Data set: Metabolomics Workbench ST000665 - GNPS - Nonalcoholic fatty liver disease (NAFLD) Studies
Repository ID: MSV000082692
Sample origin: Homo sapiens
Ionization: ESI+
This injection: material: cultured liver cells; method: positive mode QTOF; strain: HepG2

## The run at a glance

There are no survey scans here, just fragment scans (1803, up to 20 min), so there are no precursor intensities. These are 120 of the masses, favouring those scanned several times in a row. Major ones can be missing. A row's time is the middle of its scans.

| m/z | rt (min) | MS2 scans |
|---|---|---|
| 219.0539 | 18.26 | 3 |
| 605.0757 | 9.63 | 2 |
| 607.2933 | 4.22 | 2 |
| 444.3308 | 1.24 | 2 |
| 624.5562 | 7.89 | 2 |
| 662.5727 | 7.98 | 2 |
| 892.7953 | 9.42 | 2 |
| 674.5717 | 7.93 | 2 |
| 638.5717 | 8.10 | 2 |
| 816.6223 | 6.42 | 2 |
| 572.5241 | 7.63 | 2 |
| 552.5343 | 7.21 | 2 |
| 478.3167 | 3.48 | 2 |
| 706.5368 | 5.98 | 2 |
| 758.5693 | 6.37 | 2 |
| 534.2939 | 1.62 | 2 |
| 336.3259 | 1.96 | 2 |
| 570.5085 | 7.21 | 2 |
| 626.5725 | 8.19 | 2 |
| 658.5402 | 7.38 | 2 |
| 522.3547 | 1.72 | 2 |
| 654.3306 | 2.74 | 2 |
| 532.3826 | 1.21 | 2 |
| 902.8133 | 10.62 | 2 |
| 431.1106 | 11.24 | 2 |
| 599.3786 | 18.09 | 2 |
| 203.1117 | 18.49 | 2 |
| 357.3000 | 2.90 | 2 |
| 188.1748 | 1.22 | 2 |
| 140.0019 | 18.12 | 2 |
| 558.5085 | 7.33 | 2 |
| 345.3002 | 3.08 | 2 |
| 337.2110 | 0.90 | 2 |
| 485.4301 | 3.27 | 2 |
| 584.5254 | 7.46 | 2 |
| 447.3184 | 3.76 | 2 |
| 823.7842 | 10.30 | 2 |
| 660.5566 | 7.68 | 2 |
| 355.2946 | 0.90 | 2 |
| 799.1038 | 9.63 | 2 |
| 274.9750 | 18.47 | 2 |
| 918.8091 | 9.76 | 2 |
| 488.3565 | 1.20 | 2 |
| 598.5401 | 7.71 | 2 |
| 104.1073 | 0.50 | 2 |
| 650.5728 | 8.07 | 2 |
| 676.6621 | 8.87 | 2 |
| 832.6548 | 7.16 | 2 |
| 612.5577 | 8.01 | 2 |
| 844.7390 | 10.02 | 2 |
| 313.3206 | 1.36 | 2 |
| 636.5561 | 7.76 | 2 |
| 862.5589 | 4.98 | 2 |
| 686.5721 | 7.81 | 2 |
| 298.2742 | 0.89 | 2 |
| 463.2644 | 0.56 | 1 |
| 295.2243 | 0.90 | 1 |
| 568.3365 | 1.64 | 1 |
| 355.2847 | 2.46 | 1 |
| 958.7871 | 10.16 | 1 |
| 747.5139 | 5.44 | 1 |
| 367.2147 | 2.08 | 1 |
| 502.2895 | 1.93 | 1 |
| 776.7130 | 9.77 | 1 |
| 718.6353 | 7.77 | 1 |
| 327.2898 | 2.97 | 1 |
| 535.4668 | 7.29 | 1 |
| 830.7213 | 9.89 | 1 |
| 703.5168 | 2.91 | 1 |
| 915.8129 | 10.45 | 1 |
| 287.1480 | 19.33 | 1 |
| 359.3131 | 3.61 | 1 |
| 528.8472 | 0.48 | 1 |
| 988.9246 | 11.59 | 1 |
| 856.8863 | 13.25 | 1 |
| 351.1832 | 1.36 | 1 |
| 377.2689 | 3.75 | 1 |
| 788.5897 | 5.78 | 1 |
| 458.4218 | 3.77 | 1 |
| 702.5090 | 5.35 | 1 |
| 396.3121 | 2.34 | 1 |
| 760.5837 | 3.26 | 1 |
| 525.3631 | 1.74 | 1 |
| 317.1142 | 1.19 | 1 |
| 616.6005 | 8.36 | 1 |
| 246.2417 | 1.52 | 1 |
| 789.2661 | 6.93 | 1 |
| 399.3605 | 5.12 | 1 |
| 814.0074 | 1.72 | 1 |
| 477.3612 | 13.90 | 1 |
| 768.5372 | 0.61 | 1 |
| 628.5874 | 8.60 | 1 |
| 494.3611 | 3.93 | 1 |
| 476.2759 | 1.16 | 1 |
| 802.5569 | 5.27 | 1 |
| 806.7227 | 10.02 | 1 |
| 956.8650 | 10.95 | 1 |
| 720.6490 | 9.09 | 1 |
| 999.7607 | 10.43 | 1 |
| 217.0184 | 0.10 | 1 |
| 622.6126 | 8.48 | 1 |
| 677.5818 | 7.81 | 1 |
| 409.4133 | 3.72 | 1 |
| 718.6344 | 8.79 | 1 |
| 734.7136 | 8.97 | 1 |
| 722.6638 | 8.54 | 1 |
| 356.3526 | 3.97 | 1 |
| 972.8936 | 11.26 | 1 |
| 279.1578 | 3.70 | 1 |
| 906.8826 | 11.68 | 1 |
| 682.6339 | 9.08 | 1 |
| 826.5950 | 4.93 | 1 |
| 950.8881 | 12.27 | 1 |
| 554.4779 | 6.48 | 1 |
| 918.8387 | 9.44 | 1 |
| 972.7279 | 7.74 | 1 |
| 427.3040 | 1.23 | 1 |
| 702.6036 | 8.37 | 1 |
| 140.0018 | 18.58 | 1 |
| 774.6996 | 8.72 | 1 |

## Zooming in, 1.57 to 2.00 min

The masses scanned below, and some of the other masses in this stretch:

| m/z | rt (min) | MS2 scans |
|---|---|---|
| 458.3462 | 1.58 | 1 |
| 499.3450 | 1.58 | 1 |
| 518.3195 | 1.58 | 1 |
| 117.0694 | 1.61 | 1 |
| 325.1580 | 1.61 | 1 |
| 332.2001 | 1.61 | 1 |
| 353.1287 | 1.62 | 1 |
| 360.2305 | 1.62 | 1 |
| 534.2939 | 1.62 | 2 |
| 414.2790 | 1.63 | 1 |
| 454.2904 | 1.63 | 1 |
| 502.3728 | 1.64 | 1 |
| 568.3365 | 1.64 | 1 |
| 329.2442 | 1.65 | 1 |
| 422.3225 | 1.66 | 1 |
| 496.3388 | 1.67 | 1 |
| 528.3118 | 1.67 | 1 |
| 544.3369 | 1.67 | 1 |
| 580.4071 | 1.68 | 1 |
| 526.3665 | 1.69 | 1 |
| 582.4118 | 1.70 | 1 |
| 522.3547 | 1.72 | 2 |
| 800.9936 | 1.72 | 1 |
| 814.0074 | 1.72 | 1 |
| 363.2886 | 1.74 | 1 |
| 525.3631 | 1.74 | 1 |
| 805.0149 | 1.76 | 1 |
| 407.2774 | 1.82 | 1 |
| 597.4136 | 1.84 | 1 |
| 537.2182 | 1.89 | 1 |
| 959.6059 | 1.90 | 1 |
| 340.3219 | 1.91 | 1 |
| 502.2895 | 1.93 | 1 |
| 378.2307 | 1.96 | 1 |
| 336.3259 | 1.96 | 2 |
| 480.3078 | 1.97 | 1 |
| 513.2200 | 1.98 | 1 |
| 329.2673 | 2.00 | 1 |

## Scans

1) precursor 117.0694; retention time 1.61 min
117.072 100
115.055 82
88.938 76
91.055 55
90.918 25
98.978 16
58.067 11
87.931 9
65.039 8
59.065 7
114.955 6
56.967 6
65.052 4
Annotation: Low-mass fragments fit 115.055 C9H7+, 91.055 C7H7+, 65.039 C5H5+. No confident formula. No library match.

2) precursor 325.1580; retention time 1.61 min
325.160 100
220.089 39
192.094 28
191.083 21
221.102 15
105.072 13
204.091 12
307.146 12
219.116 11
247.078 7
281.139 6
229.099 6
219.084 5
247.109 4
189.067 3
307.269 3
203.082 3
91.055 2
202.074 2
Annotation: Candidate ion formulas, none certain: C16H25N2O3S+, score 0.65. If right, neutral C16H24N2O3S, [M+H]+. If C16H25N2O3S+: assigned ions: 307.146 C16H23N2O2S+, 247.078 C14H15O2S+, 229.099 C13H13N2O2+, 219.116 C9H19N2O2S+, 219.084 C13H15OS+, 191.083 C10H11N2O2+. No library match.

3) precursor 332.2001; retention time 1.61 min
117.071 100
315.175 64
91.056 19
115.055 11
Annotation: Neutral losses: NH3 to 315.175. Peaks explained: 315.175 C23H23O+, 117.071 C9H9+, 115.055 C9H7+. Tentative composition C23H26NO+.

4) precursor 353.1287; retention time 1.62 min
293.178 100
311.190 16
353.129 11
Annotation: Tentative composition C23H22KO+. This ion alone may not settle the call. Much of the strong signal is not assigned to this ion.

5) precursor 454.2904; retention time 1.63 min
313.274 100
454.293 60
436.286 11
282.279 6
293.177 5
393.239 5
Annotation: Assigned product ions: 436.286 C21H43NO6P+, 313.274 C19H37O3+. LPE 16:0, C21H44NO7P, [M+H]+; lysophosphatidylethanolamine by its class-specific fragments.

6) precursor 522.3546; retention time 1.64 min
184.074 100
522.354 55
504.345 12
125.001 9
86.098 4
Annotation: Fragments: 504.345 C26H51NO6P+, 184.074 C5H15NO4P+, 125.001 C2H6O4P+. Ion formula C26H53NO7P+; adduct and structure open. Class: Glycerophospholipids.

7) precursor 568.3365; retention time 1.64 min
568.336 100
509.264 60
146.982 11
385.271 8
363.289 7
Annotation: Neutral losses: C3H9N to 509.264. Assigned product ions: 509.264 C25H43NaO7P+, 146.982 C2H5NaO4P+. Probably LPC 20:3, C28H52NO7P, as [M+Na]+.

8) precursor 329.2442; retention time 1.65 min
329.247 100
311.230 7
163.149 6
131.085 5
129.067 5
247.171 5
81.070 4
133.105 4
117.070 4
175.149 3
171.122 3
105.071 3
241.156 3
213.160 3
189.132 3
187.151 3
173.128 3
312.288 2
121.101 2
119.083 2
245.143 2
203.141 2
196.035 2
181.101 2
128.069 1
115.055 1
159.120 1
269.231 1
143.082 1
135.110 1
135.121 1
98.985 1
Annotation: Tentative composition C20H34NaO2+. The call may need more than this one scan.

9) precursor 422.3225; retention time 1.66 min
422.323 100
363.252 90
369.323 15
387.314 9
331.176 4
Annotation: Neutral losses: C3H9N to 363.252. A weak lead: CAR 16:0, C23H45NO4, [M+Na]+.

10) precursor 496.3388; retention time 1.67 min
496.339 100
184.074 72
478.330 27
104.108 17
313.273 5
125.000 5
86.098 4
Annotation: Fragments: 478.330 C24H49NO6P+, 313.273 C19H37O3+, 184.074 C5H15NO4P+, 104.108 C5H14NO+. lysophosphatidylcholine; LPC 16:0; C24H50NO7P; [M+H]+.

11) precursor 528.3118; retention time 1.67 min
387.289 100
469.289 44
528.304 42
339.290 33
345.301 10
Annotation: Peaks explained: 387.289 C25H39O3+, 345.301 C20H41O4+, 339.290 C21H39O3+. Ion formula C27H47NO7P+; adduct and structure open. Class: Glycerophospholipids.

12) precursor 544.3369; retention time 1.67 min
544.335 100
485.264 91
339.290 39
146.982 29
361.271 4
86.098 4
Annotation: Peaks explained: 485.264 C23H43NaO7P+, 339.290 C21H39O3+. C26H52NNaO7P+; most likely C26H52NO7P as [M+Na]+. No structure assigned. Class: Glycerophospholipids.

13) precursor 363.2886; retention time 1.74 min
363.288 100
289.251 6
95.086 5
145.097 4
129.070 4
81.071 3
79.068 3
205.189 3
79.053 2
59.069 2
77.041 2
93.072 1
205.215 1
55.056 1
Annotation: Low-mass fragments fit 145.097 C6H13N2O2+, 129.070 C10H9+, 95.086 C7H11+. No confident formula. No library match.

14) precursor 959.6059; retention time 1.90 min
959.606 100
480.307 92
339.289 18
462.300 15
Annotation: Fragments: 480.307 C23H47NO7P+, 339.289 C21H39O3+. Tentative composition C46H93N2O14P2+. Class: Glycerophospholipids.

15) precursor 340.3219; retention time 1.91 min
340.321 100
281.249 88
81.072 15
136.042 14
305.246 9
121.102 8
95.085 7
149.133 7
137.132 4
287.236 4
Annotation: Neutral losses: C3H9N to 281.249. A weak lead: FA 16:1 ester of choline, C21H42NO2, [M]+. This scan alone may not settle the call.

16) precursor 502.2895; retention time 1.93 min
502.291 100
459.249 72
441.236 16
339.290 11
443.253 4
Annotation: Fragment formulas: 459.249 C21H41NaO7P+, 441.236 C21H39NaO6P+, 339.290 C21H39O3+. LPE 18:1, C23H46NO7P, [M+Na]+ (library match). Compound class: lysophosphatidylethanolamine.

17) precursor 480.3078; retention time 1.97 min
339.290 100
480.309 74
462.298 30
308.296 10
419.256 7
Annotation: Comes out with scan 16, and the two masses fit one molecule, C23H46NO7P, as [M+Na]+ there and [M+H]+ here. Fragment formulas: 462.298 C23H45NO6P+, 419.256 C21H40O6P+, 339.290 C21H39O3+, 308.296 C20H38NO+. LPE 18:1, C23H46NO7P, [M+H]+; lysophosphatidylethanolamine by its class-specific fragments.

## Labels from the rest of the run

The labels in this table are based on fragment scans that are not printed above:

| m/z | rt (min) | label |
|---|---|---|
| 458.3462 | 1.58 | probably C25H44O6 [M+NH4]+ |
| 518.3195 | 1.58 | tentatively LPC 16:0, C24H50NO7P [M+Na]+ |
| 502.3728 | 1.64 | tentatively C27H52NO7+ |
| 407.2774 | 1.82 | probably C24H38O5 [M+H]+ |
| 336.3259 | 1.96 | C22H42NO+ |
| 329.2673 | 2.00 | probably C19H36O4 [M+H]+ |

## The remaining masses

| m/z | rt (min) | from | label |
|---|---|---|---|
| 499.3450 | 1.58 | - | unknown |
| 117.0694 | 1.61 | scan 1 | unknown |
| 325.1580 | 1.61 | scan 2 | unknown |
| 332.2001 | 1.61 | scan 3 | tentatively C23H26NO+ |
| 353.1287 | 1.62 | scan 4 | tentatively C23H22KO+ (the spectrum may be mixed) |
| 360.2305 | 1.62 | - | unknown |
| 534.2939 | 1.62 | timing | probably [M+K]+ of the molecule that gives 496.3388 (LPC 16:0) |
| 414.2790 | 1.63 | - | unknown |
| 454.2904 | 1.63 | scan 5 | LPE 16:0, C21H44NO7P [M+H]+ |
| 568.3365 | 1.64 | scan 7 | likely LPC 20:3, C28H52NO7P [M+Na]+ |
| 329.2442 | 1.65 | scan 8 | tentatively C20H34NaO2+ |
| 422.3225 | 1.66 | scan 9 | tentatively CAR 16:0, C23H45NO4 [M+Na]+ |
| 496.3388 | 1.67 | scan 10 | LPC 16:0, C24H50NO7P [M+H]+ |
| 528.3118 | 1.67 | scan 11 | C27H47NO7P+ |
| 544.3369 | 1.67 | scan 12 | probably C26H52NO7P [M+Na]+ |
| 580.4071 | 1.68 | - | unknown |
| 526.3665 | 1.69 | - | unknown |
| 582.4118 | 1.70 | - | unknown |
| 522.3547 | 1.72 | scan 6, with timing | probably [M+H]+ of the molecule that gives 544.3369 (C26H52NO7P) |
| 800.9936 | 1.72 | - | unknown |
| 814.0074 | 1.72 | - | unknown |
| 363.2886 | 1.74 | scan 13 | unknown |
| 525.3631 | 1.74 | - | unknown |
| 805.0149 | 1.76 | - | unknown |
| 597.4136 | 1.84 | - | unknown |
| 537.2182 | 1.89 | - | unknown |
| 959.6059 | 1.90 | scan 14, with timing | probably [2M+H]+ of the molecule that gives 480.3078 (LPE 18:1) |
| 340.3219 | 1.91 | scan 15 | tentatively FA 16:1 ester of choline, C21H42NO2 [M]+ |
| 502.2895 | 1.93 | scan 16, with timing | probably [M+Na]+ of the molecule that gives 480.3078 (LPE 18:1) |
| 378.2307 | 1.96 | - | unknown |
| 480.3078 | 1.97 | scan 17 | LPE 18:1, C23H46NO7P [M+H]+ |
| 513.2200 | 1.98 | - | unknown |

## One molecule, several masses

- At 1.67 min, 2 masses probably come from one molecule, LPC 16:0 (C24H50NO7P): 496.3388 [M+H]+ and 534.2939 [M+K]+.
- At 1.67 min, 2 masses probably come from one molecule, C26H52NO7P: 544.3369 [M+Na]+ and 522.3547 [M+H]+.
- At 1.97 min, 3 masses probably come from one molecule, LPE 18:1 (C23H46NO7P): 480.3078 [M+H]+, 502.2895 [M+Na]+ and 959.6059 [2M+H]+.